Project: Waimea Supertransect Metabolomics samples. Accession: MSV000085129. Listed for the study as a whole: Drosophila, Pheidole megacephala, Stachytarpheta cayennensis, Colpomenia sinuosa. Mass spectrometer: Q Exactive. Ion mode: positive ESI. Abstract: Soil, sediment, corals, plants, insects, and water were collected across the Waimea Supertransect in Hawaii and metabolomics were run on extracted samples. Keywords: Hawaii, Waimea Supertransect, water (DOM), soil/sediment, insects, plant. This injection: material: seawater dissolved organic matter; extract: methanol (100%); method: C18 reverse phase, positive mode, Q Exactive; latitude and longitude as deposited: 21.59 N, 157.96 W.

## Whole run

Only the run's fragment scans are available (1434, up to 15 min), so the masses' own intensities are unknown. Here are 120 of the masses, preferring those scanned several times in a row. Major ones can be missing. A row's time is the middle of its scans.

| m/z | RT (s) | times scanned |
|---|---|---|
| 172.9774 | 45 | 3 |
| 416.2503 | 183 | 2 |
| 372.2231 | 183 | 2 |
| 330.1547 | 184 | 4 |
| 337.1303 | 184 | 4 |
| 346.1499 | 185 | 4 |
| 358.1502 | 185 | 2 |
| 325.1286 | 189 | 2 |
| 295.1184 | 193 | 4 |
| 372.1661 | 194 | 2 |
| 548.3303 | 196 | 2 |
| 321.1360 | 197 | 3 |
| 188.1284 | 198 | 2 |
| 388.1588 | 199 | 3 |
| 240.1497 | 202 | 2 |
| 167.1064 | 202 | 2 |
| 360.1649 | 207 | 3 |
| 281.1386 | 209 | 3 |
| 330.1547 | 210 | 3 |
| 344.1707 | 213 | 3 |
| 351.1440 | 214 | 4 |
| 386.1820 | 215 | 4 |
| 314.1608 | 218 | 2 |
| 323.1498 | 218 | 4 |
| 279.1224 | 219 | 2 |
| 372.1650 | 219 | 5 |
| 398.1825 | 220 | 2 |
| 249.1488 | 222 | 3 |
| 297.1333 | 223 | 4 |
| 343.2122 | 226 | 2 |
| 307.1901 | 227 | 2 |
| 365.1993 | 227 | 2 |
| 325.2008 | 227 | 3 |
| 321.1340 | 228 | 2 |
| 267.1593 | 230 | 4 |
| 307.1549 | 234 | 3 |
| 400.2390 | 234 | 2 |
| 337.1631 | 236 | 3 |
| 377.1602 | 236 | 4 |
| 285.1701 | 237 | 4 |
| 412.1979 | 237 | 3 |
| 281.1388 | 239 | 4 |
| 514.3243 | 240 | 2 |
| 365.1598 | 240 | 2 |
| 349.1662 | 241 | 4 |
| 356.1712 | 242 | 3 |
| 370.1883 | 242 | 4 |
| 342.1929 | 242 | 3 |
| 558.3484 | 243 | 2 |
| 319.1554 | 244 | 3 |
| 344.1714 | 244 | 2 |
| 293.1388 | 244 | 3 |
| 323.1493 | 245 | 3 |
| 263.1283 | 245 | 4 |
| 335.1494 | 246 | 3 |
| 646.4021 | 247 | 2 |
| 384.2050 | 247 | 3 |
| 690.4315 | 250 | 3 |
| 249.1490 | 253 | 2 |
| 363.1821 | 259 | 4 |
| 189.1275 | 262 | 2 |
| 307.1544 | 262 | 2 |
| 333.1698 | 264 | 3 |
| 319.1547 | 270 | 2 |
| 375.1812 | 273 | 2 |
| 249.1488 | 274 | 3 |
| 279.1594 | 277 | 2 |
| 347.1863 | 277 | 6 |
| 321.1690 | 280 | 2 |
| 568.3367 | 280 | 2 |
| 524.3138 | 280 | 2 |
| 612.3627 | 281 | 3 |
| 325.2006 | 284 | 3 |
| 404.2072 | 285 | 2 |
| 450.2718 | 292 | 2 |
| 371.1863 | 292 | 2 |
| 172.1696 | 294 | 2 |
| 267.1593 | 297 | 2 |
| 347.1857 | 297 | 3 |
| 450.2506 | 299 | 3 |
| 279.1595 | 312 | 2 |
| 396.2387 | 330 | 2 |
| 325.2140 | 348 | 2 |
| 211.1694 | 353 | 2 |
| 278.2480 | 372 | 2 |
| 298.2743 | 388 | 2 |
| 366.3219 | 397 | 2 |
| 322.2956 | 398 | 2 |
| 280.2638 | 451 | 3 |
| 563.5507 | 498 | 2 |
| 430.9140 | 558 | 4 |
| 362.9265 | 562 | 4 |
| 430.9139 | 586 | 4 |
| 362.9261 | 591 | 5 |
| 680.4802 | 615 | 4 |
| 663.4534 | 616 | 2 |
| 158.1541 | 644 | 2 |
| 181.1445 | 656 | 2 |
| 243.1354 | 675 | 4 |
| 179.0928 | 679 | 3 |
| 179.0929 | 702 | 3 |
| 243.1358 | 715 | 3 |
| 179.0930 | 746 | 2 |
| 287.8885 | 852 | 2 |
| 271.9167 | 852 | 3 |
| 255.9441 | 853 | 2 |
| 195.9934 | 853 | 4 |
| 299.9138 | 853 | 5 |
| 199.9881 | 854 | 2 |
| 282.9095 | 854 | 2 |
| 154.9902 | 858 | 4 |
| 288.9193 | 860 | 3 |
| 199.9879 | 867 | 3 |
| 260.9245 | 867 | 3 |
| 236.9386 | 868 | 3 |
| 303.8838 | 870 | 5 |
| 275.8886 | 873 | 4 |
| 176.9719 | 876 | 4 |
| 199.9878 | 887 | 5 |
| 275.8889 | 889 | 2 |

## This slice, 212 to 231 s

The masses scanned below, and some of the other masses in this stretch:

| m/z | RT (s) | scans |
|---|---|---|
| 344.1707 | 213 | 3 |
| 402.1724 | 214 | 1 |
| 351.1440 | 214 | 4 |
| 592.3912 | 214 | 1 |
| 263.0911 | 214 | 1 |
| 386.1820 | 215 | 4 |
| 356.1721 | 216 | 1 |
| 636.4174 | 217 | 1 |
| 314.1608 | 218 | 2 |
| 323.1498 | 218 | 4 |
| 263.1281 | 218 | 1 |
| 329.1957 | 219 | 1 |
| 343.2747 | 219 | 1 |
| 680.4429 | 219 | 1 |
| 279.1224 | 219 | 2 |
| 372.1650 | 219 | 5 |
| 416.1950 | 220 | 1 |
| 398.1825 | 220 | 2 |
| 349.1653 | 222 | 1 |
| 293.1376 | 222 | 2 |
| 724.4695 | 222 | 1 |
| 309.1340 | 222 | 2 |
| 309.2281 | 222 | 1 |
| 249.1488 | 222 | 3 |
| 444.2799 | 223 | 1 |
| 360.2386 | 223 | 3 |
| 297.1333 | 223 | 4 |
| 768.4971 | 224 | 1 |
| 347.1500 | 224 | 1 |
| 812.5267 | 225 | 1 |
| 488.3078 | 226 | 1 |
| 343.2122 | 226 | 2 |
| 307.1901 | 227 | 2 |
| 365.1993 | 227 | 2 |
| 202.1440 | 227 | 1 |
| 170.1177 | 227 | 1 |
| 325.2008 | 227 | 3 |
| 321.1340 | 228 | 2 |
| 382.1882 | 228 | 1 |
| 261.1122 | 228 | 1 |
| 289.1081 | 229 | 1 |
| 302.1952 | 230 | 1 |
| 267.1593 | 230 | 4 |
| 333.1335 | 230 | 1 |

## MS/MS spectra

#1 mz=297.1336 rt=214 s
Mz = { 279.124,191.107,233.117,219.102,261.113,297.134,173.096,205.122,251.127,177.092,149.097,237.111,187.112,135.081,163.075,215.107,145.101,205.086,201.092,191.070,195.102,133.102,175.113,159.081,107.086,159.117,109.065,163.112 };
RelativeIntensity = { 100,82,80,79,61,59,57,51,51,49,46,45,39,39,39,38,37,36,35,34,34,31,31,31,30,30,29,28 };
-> The ion is C15H21O6+. Estimated probability 1.00.
Assigned peaks:
- m/z 297.134 precursor
- m/z 279.124 C15H19O5+ (H2O lost)
- m/z 261.113 C15H17O4+ (2 H2O lost)
- m/z 233.117 C14H17O3+ (CH2O2 + H2O lost)
- m/z 219.102 C13H15O3+ (C2H6O3 lost)
- m/z 215.107 C14H15O2+
- m/z 205.122 C13H17O2+ (C2H4O4 lost)
- m/z 205.086 C12H13O3+ (C3H8O3 lost)
- m/z 201.092 C13H13O2+
- m/z 195.102 C11H15O3+
- m/z 191.107 C12H15O2+
- m/z 191.070 C11H11O3+
- m/z 187.112 C13H15O+
- m/z 177.092 C11H13O2+
- m/z 175.113 C12H15O+
- m/z 173.096 C12H13O+
- m/z 163.112 C11H15O+
- m/z 163.075 C10H11O2+
- m/z 159.117 C12H15+
- m/z 159.081 C11H11O+
- m/z 149.097 C10H13O+
- m/z 145.101 C11H13+
- m/z 135.081 C9H11O+
- m/z 133.102 C10H13+
- m/z 109.065 C7H9O+
- m/z 107.086 C8H11+

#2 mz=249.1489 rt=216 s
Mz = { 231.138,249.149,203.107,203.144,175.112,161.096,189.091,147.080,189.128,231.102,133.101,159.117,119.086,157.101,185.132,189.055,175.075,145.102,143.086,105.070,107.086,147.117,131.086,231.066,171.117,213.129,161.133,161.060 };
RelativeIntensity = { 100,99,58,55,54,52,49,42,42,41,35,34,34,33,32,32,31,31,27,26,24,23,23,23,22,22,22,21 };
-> The ion is C15H21O3+. Estimated probability 1.00.
Assigned peaks:
- m/z 249.149 precursor
- m/z 231.138 C15H19O2+ (H2O lost)
- m/z 213.129 C15H17O+ (2 H2O lost)
- m/z 203.144 C14H19O+ (CH2O2 lost)
- m/z 203.107 C13H15O2+ (C2H6O lost)
- m/z 189.128 C13H17O+ (C2H4O2 lost)
- m/z 189.091 C12H13O2+ (C3H8O lost)
- m/z 185.132 C14H17+ (CH2O2 + H2O lost)
- m/z 175.112 C12H15O+ (C3H6O2 lost)
- m/z 171.117 C13H15+ (C2H6O3 lost)
- m/z 161.133 C12H17+ (C3H4O3 lost)
- m/z 161.096 C11H13O+ (C4H8O2 lost)
- m/z 161.060 C10H9O2+ (C5H12O lost)
- m/z 159.117 C12H15+ (C3H6O3 lost)
- m/z 157.101 C12H13+ (C3H8O3 lost)
- m/z 147.117 C11H15+
- m/z 147.080 C10H11O+
- m/z 145.102 C11H13+
- m/z 143.086 C11H11+
- m/z 133.101 C10H13+
- m/z 131.086 C10H11+
- m/z 119.086 C9H11+
- m/z 107.086 C8H11+
- m/z 105.070 C8H9+

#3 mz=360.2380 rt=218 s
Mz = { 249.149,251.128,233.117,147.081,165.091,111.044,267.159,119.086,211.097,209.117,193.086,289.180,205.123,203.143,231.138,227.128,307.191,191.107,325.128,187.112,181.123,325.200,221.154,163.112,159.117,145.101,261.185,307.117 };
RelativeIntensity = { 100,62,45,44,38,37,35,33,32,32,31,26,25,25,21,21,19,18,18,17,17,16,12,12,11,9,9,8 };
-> Likely formula C18H30O6 ([M+NH4]+, ion C18H34NO6+). Estimated probability 0.89.
Assigned peaks:
- m/z 307.191 C18H27O4+ (2 H2O + NH3 lost)
- m/z 289.180 C18H25O3+
- m/z 267.159 C15H23O4+
- m/z 261.185 C17H25O2+
- m/z 249.149 C15H21O3+
- m/z 231.138 C15H19O2+
- m/z 227.128 C12H19O4+
- m/z 193.086 C11H13O3+
- m/z 191.107 C12H15O2+
- m/z 187.112 C13H15O+
- m/z 181.123 C11H17O2+
- m/z 165.091 C10H13O2+
- m/z 163.112 C11H15O+
- m/z 159.117 C12H15+
- m/z 147.081 C10H11O+
- m/z 145.101 C11H13+
- m/z 119.086 C9H11+
- m/z 111.044 C6H7O2+

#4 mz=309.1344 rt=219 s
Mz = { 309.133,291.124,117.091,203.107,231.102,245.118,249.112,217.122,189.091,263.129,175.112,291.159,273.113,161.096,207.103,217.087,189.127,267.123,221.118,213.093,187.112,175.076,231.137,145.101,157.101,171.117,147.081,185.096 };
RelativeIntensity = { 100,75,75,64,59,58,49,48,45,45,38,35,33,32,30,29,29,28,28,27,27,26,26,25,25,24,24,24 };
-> The ion is C16H21O6+. Estimated probability 0.98.
Assigned peaks:
- m/z 309.133 precursor
- m/z 291.124 C16H19O5+ (H2O lost)
- m/z 273.113 C16H17O4+ (2 H2O lost)
- m/z 267.123 C14H19O5+ (C2H2O lost)
- m/z 263.129 C15H19O4+ (CH2O2 lost)
- m/z 249.112 C14H17O4+ (C2H4O2 lost)
- m/z 245.118 C15H17O3+ (CH2O2 + H2O lost)
- m/z 231.102 C14H15O3+ (C2H6O3 lost)
- m/z 221.118 C13H17O3+ (C3H4O3 lost)
- m/z 217.122 C14H17O2+ (C2H4O4 lost)
- m/z 217.087 C13H13O3+ (C3H8O3 lost)
- m/z 213.093 C14H13O2+
- m/z 207.103 C12H15O3+
- m/z 203.107 C13H15O2+
- m/z 189.091 C12H13O2+
- m/z 187.112 C13H15O+
- m/z 185.096 C13H13O+
- m/z 175.112 C12H15O+
- m/z 175.076 C11H11O2+
- m/z 171.117 C13H15+
- m/z 161.096 C11H13O+
- m/z 157.101 C12H13+
- m/z 147.081 C10H11O+
- m/z 145.101 C11H13+
- m/z 117.091 C6H13O2+

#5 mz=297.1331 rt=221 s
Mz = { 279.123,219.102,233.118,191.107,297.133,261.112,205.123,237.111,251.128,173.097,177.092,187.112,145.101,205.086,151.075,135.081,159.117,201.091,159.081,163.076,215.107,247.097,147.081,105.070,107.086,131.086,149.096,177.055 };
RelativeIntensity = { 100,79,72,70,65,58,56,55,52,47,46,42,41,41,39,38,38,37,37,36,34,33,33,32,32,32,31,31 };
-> The ion is C15H21O6+. Estimated probability 1.00.
Assigned peaks:
- m/z 297.133 precursor
- m/z 279.123 C15H19O5+ (H2O lost)
- m/z 261.112 C15H17O4+ (2 H2O lost)
- m/z 251.128 C14H19O4+ (CH2O2 lost)
- m/z 247.097 C14H15O4+
- m/z 233.118 C14H17O3+ (CH2O2 + H2O lost)
- m/z 219.102 C13H15O3+ (C2H6O3 lost)
- m/z 215.107 C14H15O2+
- m/z 205.123 C13H17O2+ (C2H4O4 lost)
- m/z 205.086 C12H13O3+ (C3H8O3 lost)
- m/z 201.091 C13H13O2+
- m/z 191.107 C12H15O2+
- m/z 187.112 C13H15O+
- m/z 177.092 C11H13O2+
- m/z 177.055 C10H9O3+
- m/z 173.097 C12H13O+
- m/z 163.076 C10H11O2+
- m/z 159.117 C12H15+
- m/z 159.081 C11H11O+
- m/z 151.075 C9H11O2+
- m/z 149.096 C10H13O+
- m/z 147.081 C10H11O+
- m/z 145.101 C11H13+
- m/z 135.081 C9H11O+
- m/z 131.086 C10H11+
- m/z 107.086 C8H11+
- m/z 105.070 C8H9+

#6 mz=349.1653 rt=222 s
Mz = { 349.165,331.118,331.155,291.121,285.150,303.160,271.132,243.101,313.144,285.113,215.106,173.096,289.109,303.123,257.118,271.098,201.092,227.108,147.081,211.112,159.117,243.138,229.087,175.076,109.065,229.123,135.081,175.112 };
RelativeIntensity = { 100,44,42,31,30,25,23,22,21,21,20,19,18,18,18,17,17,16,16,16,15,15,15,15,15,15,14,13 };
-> Tentative composition C19H25O6+. This scan alone may not settle the call. Estimated probability 0.75.
Assigned peaks:
- m/z 349.165 precursor
- m/z 331.155 C19H23O5+ (H2O lost)
- m/z 313.144 C19H21O4+ (2 H2O lost)
- m/z 303.160 C18H23O4+ (CH2O2 lost)
- m/z 303.123 C17H19O5+ (C2H6O lost)
- m/z 289.109 C16H17O5+ (C3H8O lost)
- m/z 285.150 C18H21O3+ (CH2O2 + H2O lost)
- m/z 285.113 C17H17O4+
- m/z 271.098 C16H15O4+
- m/z 257.118 C16H17O3+ (C3H8O3 lost)
- m/z 243.138 C16H19O2+
- m/z 229.123 C15H17O2+
- m/z 229.087 C14H13O3+
- m/z 227.108 C15H15O2+
- m/z 211.112 C15H15O+
- m/z 201.092 C13H13O2+
- m/z 175.112 C12H15O+
- m/z 175.076 C11H11O2+
- m/z 173.096 C12H13O+
- m/z 159.117 C12H15+
- m/z 147.081 C10H11O+
- m/z 135.081 C9H11O+
- m/z 109.065 C7H9O+

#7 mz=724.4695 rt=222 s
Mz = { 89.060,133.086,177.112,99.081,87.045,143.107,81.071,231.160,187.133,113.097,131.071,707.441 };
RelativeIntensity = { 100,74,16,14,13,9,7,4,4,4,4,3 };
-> Tentative composition C32H70NO16+. Estimated probability 0.59.
Ranked candidates for C32H66O16 [M+NH4]+:
- 0.11 OCCOCCOCCOCCOCCOCCOCCOCCCCOCCOCCOCCOCCOCCOCCOCCO (in silico)
- 0.04 CCOCCOCCOCCOCCOCCOCCOCCOCCOCCOCCOCCOCCOCCOCCOCCO
- 0.85 none of these
Assigned peaks:
- m/z 177.112 C8H17O4+
- m/z 143.107 C8H15O2+
- m/z 133.086 C6H13O3+
- m/z 99.081 C6H11O+
- m/z 89.060 C4H9O2+
- m/z 87.045 C4H7O2+
- m/z 81.071 C6H9+

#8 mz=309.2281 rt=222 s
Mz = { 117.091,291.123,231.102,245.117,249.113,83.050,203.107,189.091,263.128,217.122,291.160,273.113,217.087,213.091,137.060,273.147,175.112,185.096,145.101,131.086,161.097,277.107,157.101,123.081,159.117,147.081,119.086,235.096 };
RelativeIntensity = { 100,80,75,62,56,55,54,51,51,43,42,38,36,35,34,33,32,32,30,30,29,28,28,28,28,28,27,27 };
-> Likely formula C15H32O6 ([M+H]+, ion C15H33O6+). Some main peaks are unassigned, so the spectrum may be mixed.

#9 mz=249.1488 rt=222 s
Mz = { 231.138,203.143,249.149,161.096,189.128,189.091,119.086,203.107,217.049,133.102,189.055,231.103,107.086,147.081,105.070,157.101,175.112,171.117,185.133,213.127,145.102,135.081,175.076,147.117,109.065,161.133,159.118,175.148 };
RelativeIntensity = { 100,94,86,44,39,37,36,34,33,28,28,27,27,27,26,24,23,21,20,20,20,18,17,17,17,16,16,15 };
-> The ion is C15H21O3+. Estimated probability 0.92.
Assigned peaks:
- m/z 249.149 precursor
- m/z 231.138 C15H19O2+ (H2O lost)
- m/z 213.127 C15H17O+ (2 H2O lost)
- m/z 203.143 C14H19O+ (CH2O2 lost)
- m/z 203.107 C13H15O2+ (C2H6O lost)
- m/z 189.128 C13H17O+ (C2H4O2 lost)
- m/z 189.091 C12H13O2+ (C3H8O lost)
- m/z 185.133 C14H17+ (CH2O2 + H2O lost)
- m/z 175.148 C13H19+ (C2H2O3 lost)
- m/z 175.112 C12H15O+ (C3H6O2 lost)
- m/z 175.076 C11H11O2+ (C4H10O lost)
- m/z 171.117 C13H15+ (C2H6O3 lost)
- m/z 161.133 C12H17+ (C3H4O3 lost)
- m/z 161.096 C11H13O+ (C4H8O2 lost)
- m/z 159.118 C12H15+ (C3H6O3 lost)
- m/z 157.101 C12H13+ (C3H8O3 lost)
- m/z 147.117 C11H15+
- m/z 147.081 C10H11O+
- m/z 145.102 C11H13+
- m/z 135.081 C9H11O+
- m/z 133.102 C10H13+
- m/z 119.086 C9H11+
- m/z 109.065 C7H9O+
- m/z 107.086 C8H11+
- m/z 105.070 C8H9+

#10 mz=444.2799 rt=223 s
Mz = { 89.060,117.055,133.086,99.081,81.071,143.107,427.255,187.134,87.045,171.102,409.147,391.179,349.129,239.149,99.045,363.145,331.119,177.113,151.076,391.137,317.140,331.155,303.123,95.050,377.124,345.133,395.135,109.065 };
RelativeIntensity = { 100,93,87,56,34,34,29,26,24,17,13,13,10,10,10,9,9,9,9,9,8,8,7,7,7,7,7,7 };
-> Likely formula C19H38O10 ([M+NH4]+, ion C19H42NO10+). Estimated probability 0.96.
Assigned peaks:
- m/z 427.255 C19H39O10+ (NH3 lost)
- m/z 239.149 C10H23O6+
- m/z 187.134 C10H19O3+
- m/z 177.113 C8H17O4+
- m/z 171.102 C9H15O3+
- m/z 151.076 C9H11O2+
- m/z 143.107 C8H15O2+
- m/z 133.086 C6H13O3+
- m/z 117.055 C5H9O3+
- m/z 109.065 C7H9O+
- m/z 99.081 C6H11O+
- m/z 99.045 C5H7O2+
- m/z 95.050 C6H7O+
- m/z 89.060 C4H9O2+
- m/z 87.045 C4H7O2+
- m/z 81.071 C6H9+

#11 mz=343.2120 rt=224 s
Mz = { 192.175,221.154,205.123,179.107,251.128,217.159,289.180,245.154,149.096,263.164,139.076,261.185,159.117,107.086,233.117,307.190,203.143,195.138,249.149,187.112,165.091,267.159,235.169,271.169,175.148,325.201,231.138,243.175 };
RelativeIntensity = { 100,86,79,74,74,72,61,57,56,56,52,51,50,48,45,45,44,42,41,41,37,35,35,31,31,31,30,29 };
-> Elutes with scan 3, and together they fit one molecule, C18H30O6, as [M+NH4]+ there and [M+H]+ here. That would make the ion C18H31O6+.
Assigned peaks:
- m/z 325.201 C18H29O5+ (H2O lost)
- m/z 307.190 C18H27O4+ (2 H2O lost)
- m/z 289.180 C18H25O3+ (3 H2O lost)
- m/z 271.169 C18H23O2+
- m/z 267.159 C15H23O4+ (C3H8O2 lost)
- m/z 263.164 C16H23O3+
- m/z 261.185 C17H25O2+
- m/z 249.149 C15H21O3+
- m/z 245.154 C16H21O2+
- m/z 243.175 C17H23O+
- m/z 235.169 C15H23O2+
- m/z 231.138 C15H19O2+
- m/z 221.154 C14H21O2+
- m/z 217.159 C15H21O+
- m/z 195.138 C12H19O2+
- m/z 187.112 C13H15O+
- m/z 179.107 C11H15O2+
- m/z 175.148 C13H19+
- m/z 165.091 C10H13O2+
- m/z 159.117 C12H15+
- m/z 149.096 C10H13O+
- m/z 139.076 C8H11O2+
- m/z 107.086 C8H11+

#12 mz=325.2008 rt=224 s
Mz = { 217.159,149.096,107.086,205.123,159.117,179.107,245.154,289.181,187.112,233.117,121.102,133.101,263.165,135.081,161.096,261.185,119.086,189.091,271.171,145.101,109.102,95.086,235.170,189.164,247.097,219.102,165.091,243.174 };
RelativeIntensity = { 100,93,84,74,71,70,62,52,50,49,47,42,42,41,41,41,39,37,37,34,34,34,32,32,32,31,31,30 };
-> Elutes with scan 3, and the two masses fit one molecule, C18H30O6, as [M+NH4]+ there and [M+H-H2O]+ here. That would make the ion C18H29O5+.
Assigned peaks:
- m/z 289.181 C18H25O3+ (2 H2O lost)
- m/z 271.171 C18H23O2+ (3 H2O lost)
- m/z 263.165 C16H23O3+ (C2H6O2 lost)
- m/z 261.185 C17H25O2+ (CH2O2 + H2O lost)
- m/z 245.154 C16H21O2+
- m/z 243.174 C17H23O+
- m/z 235.170 C15H23O2+ (C3H6O3 lost)
- m/z 217.159 C15H21O+
- m/z 205.123 C13H17O2+
- m/z 189.164 C14H21+
- m/z 179.107 C11H15O2+
- m/z 165.091 C10H13O2+
- m/z 161.096 C11H13O+
- m/z 159.117 C12H15+
- m/z 149.096 C10H13O+
- m/z 145.101 C11H13+
- m/z 135.081 C9H11O+
- m/z 133.101 C10H13+
- m/z 121.102 C9H13+
- m/z 119.086 C9H11+
- m/z 109.102 C8H13+
- m/z 107.086 C8H11+
- m/z 95.086 C7H11+

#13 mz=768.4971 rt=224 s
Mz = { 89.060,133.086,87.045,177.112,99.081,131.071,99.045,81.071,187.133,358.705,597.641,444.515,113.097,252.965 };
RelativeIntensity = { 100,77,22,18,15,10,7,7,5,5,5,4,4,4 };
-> Likely formula C34H70O17 ([M+NH4]+, ion C34H74NO17+). Estimated probability 0.91.
Ranked candidates for C34H70O17 [M+NH4]+:
- 0.07 CCC(CO)(COCCOCCOCCOCCOCCOCCOCCO)COCCOCCOCCOCCOCCOCCOCCO (in silico)
- 0.04 CCC(COCCOCCOCCOCCO)(COCCOCCOCCOCCOCCO)COCCOCCOCCOCCOCCO (in silico)
- 0.89 none of these
Assigned peaks:
- m/z 187.133 C10H19O3+
- m/z 177.112 C8H17O4+
- m/z 133.086 C6H13O3+
- m/z 131.071 C6H11O3+
- m/z 99.081 C6H11O+
- m/z 99.045 C5H7O2+
- m/z 89.060 C4H9O2+
- m/z 87.045 C4H7O2+
- m/z 81.071 C6H9+

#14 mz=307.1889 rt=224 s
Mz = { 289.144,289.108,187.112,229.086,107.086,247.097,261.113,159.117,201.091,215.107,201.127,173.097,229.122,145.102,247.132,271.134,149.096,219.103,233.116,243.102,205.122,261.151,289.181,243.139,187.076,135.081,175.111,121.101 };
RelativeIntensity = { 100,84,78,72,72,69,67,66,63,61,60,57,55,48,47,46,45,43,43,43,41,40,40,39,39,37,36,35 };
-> Tentative composition C18H27O4+. Estimated probability 0.79.
Assigned peaks:
- m/z 289.181 C18H25O3+ (H2O lost)
- m/z 261.151 C16H21O3+ (C2H6O lost)
- m/z 243.139 C16H19O2+
- m/z 219.103 C13H15O3+ (C5H12O lost)
- m/z 205.122 C13H17O2+
- m/z 201.127 C14H17O+
- m/z 187.112 C13H15O+
- m/z 173.097 C12H13O+
- m/z 159.117 C12H15+
- m/z 149.096 C10H13O+
- m/z 145.102 C11H13+
- m/z 135.081 C9H11O+
- m/z 121.101 C9H13+
- m/z 107.086 C8H11+

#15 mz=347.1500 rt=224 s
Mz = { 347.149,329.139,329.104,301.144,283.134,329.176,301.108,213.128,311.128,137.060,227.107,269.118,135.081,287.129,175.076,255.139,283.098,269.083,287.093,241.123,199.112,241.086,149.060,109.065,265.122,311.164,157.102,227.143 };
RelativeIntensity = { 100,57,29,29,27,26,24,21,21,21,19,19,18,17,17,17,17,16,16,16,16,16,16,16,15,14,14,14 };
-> The ion is C19H23O6+. Estimated probability 1.00.
Assigned peaks:
- m/z 347.149 precursor
- m/z 329.139 C19H21O5+ (H2O lost)
- m/z 311.128 C19H19O4+ (2 H2O lost)
- m/z 301.144 C18H21O4+ (CH2O2 lost)
- m/z 301.108 C17H17O5+ (C2H6O lost)
- m/z 287.129 C17H19O4+ (C2H4O2 lost)
- m/z 287.093 C16H15O5+ (C3H8O lost)
- m/z 283.134 C18H19O3+ (CH2O2 + H2O lost)
- m/z 283.098 C17H15O4+
- m/z 269.118 C17H17O3+ (C2H6O3 lost)
- m/z 269.083 C16H13O4+
- m/z 265.122 C18H17O2+
- m/z 255.139 C17H19O2+ (C2H4O4 lost)
- m/z 241.123 C16H17O2+
- m/z 241.086 C15H13O3+
- m/z 227.143 C16H19O+
- m/z 227.107 C15H15O2+
- m/z 213.128 C15H17O+
- m/z 199.112 C14H15O+
- m/z 175.076 C11H11O2+
- m/z 157.102 C12H13+
- m/z 149.060 C9H9O2+
- m/z 137.060 C8H9O2+
- m/z 135.081 C9H11O+
- m/z 109.065 C7H9O+

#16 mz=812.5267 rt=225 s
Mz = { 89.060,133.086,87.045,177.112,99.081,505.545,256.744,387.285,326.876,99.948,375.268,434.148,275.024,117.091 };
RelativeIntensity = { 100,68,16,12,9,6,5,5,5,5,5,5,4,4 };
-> Likely formula C36H74O18 ([M+NH4]+, ion C36H78NO18+). Estimated probability 0.88.
Assigned peaks:
- m/z 375.268 C27H35O+
- m/z 177.112 C8H17O4+
- m/z 133.086 C6H13O3+
- m/z 117.091 C6H13O2+
- m/z 99.081 C6H11O+
- m/z 89.060 C4H9O2+
- m/z 87.045 C4H7O2+

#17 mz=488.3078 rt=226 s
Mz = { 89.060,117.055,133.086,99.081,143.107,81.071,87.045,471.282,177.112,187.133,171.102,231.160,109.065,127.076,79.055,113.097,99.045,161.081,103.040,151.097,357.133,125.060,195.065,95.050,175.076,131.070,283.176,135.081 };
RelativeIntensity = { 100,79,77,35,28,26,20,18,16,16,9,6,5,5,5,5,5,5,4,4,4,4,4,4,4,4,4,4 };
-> Likely formula C21H42O11 ([M+NH4]+, ion C21H46NO11+). Estimated probability 0.96.
Assigned peaks:
- m/z 471.282 C21H43O11+ (NH3 lost)
- m/z 231.160 C12H23O4+
- m/z 187.133 C10H19O3+
- m/z 177.112 C8H17O4+
- m/z 171.102 C9H15O3+
- m/z 161.081 C7H13O4+
- m/z 151.097 C6H15O4+
- m/z 143.107 C8H15O2+
- m/z 133.086 C6H13O3+
- m/z 127.076 C7H11O2+
- m/z 125.060 C7H9O2+
- m/z 117.055 C5H9O3+
- m/z 113.097 C7H13O+
- m/z 109.065 C7H9O+
- m/z 103.040 C4H7O3+
- m/z 99.081 C6H11O+
- m/z 99.045 C5H7O2+
- m/z 89.060 C4H9O2+
- m/z 87.045 C4H7O2+
- m/z 81.071 C6H9+
- m/z 79.055 C6H7+

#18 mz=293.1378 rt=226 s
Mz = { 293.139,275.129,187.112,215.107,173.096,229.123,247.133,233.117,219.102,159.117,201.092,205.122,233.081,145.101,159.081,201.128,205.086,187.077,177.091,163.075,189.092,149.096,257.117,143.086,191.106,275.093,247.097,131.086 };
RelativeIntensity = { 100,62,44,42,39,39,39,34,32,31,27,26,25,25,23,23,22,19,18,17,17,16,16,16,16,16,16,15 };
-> The ion is C16H21O5+. Estimated probability 1.00.
Assigned peaks:
- m/z 293.139 precursor
- m/z 275.129 C16H19O4+ (H2O lost)
- m/z 257.117 C16H17O3+ (2 H2O lost)
- m/z 247.133 C15H19O3+ (CH2O2 lost)
- m/z 247.097 C14H15O4+ (C2H6O lost)
- m/z 233.117 C14H17O3+ (C2H4O2 lost)
- m/z 233.081 C13H13O4+ (C3H8O lost)
- m/z 229.123 C15H17O2+ (CH2O2 + H2O lost)
- m/z 219.102 C13H15O3+ (C3H6O2 lost)
- m/z 215.107 C14H15O2+ (C2H6O3 lost)
- m/z 205.086 C12H13O3+ (C4H8O2 lost)
- m/z 201.128 C14H17O+ (C2H4O4 lost)
- m/z 201.092 C13H13O2+ (C3H8O3 lost)
- m/z 191.106 C12H15O2+
- m/z 189.092 C12H13O2+
- m/z 187.112 C13H15O+
- m/z 187.077 C12H11O2+
- m/z 177.091 C11H13O2+
- m/z 173.096 C12H13O+
- m/z 163.075 C10H11O2+
- m/z 159.117 C12H15+
- m/z 159.081 C11H11O+
- m/z 149.096 C10H13O+
- m/z 145.101 C11H13+
- m/z 143.086 C11H11+
- m/z 131.086 C10H11+

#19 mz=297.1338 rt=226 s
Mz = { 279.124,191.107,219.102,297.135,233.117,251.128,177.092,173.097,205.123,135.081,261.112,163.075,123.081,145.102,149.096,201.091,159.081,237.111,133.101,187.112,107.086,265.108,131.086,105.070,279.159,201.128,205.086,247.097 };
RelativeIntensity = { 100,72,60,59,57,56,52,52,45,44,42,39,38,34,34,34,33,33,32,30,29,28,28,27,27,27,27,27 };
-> The ion is C15H21O6+. Estimated probability 1.00.
Assigned peaks:
- m/z 297.135 precursor
- m/z 279.124 C15H19O5+ (H2O lost)
- m/z 265.108 C14H17O5+ (CH4O lost)
- m/z 251.128 C14H19O4+ (CH2O2 lost)
- m/z 247.097 C14H15O4+
- m/z 233.117 C14H17O3+ (CH2O2 + H2O lost)
- m/z 219.102 C13H15O3+ (C2H6O3 lost)
- m/z 205.123 C13H17O2+ (C2H4O4 lost)
- m/z 205.086 C12H13O3+ (C3H8O3 lost)
- m/z 201.128 C14H17O+ (CH4O5 lost)
- m/z 201.091 C13H13O2+
- m/z 191.107 C12H15O2+
- m/z 187.112 C13H15O+
- m/z 177.092 C11H13O2+
- m/z 173.097 C12H13O+
- m/z 163.075 C10H11O2+
- m/z 159.081 C11H11O+
- m/z 149.096 C10H13O+
- m/z 145.102 C11H13+
- m/z 135.081 C9H11O+
- m/z 133.101 C10H13+
- m/z 131.086 C10H11+
- m/z 123.081 C8H11O+
- m/z 107.086 C8H11+
- m/z 105.070 C8H9+

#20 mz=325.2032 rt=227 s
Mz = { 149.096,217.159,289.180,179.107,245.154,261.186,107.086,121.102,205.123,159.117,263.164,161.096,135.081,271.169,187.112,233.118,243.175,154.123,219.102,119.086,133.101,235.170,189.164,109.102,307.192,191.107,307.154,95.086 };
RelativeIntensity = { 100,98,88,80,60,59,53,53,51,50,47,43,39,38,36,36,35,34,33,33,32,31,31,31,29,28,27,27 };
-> Appears at about the same time as scan 3, and the two masses fit one molecule, C18H30O6, as [M+NH4]+ there and [M+H-H2O]+ here. So this ion is probably C18H29O5+.
Assigned peaks:
- m/z 307.192 C18H27O4+ (H2O lost)
- m/z 289.180 C18H25O3+ (2 H2O lost)
- m/z 271.169 C18H23O2+ (3 H2O lost)
- m/z 263.164 C16H23O3+ (C2H6O2 lost)
- m/z 261.186 C17H25O2+ (CH2O2 + H2O lost)
- m/z 245.154 C16H21O2+
- m/z 243.175 C17H23O+
- m/z 235.170 C15H23O2+ (C3H6O3 lost)
- m/z 217.159 C15H21O+
- m/z 205.123 C13H17O2+
- m/z 191.107 C12H15O2+
- m/z 189.164 C14H21+
- m/z 179.107 C11H15O2+
- m/z 161.096 C11H13O+
- m/z 159.117 C12H15+
- m/z 149.096 C10H13O+
- m/z 135.081 C9H11O+
- m/z 133.101 C10H13+
- m/z 121.102 C9H13+
- m/z 119.086 C9H11+
- m/z 109.102 C8H13+
- m/z 107.086 C8H11+
- m/z 95.086 C7H11+

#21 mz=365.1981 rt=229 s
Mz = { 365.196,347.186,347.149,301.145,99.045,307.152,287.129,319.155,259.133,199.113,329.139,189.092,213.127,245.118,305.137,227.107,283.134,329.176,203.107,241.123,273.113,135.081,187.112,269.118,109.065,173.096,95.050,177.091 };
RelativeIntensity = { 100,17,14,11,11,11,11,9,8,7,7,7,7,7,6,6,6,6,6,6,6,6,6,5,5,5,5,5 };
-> The ion is C20H29O6+. This scan alone may not settle the call. Estimated probability 0.96.
Assigned peaks:
- m/z 365.196 precursor
- m/z 347.186 C20H27O5+ (H2O lost)
- m/z 329.176 C20H25O4+ (2 H2O lost)
- m/z 319.155 C18H23O5+ (C2H6O lost)
- m/z 301.145 C18H21O4+
- m/z 287.129 C17H19O4+
- m/z 283.134 C18H19O3+
- m/z 269.118 C17H17O3+
- m/z 259.133 C16H19O3+
- m/z 245.118 C15H17O3+
- m/z 203.107 C13H15O2+
- m/z 199.113 C14H15O+
- m/z 189.092 C12H13O2+
- m/z 187.112 C13H15O+
- m/z 177.091 C11H13O2+
- m/z 173.096 C12H13O+
- m/z 135.081 C9H11O+
- m/z 109.065 C7H9O+
- m/z 99.045 C5H7O2+
- m/z 95.050 C6H7O+

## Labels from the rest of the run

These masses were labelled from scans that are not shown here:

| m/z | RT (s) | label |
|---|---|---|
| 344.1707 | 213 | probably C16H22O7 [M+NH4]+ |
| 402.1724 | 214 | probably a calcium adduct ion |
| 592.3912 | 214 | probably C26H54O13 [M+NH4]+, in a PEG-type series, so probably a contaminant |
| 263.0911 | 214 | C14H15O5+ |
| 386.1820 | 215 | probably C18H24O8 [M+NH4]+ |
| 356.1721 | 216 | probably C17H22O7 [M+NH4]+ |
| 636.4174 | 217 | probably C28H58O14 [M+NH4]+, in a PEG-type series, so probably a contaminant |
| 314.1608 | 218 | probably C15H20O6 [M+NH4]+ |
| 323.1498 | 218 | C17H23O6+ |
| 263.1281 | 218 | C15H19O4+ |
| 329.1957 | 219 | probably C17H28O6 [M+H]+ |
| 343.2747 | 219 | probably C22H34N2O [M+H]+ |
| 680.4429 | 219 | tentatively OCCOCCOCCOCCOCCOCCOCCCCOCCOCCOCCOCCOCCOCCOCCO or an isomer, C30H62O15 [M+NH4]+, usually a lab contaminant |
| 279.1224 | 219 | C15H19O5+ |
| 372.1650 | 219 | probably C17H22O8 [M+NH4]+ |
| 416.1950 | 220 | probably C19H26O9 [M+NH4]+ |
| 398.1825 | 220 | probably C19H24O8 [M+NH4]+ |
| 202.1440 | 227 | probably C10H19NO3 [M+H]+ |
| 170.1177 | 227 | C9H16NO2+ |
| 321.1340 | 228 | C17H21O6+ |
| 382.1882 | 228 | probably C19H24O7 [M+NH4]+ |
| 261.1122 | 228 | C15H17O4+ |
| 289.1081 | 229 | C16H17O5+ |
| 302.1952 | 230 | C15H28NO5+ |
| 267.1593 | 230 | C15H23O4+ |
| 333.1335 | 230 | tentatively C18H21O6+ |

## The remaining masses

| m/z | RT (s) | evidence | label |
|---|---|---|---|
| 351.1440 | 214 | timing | probably [M+H-H2O]+ of the molecule that gives 386.1820 (C18H24O8) |
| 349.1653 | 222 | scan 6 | tentatively C19H25O6+ |
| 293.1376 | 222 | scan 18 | C16H21O5+ |
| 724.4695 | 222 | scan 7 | tentatively C32H70NO16+, in a PEG-type series, so probably a contaminant |
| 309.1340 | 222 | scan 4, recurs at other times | C16H21O6+ (perhaps background, or a peak's tail) |
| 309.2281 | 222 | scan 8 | probably C15H32O6 [M+H]+ (the spectrum may be mixed) |
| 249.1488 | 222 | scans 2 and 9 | C15H21O3+ |
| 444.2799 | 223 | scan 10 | probably C19H38O10 [M+NH4]+ |
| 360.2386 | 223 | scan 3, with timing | probably [M+NH4]+ of the molecule that gives 343.2122 (C18H30O6) |
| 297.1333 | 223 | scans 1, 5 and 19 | C15H21O6+ |
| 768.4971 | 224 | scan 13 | probably C34H70O17 [M+NH4]+, in a PEG-type series, so probably a contaminant |
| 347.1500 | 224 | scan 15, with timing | probably [M+H-H2O]+ of the molecule that gives 382.1882 (C19H24O7) |
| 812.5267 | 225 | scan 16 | probably C36H74O18 [M+NH4]+ |
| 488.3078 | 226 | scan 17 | probably C21H42O11 [M+NH4]+ |
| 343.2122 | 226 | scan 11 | probably C18H30O6 [M+H]+ |
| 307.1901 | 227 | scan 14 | tentatively C18H27O4+ |
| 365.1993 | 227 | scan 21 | probably C20H29O6+ |
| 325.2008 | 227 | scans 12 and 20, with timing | probably [M+H-H2O]+ of the molecule that gives 343.2122 (C18H30O6) |

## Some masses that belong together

- At 215 s, 2 masses probably come from one molecule, C18H24O8: 386.1820 [M+NH4]+ and 351.1440 [M+H-H2O]+.
- At 226 s, 3 masses probably come from one molecule, C18H30O6: 343.2122 [M+H]+, 360.2386 [M+NH4]+ and 325.2008 [M+H-H2O]+.
- At 228 s, 2 masses probably come from one molecule, C19H24O7: 382.1882 [M+NH4]+ and 347.1500 [M+H-H2O]+.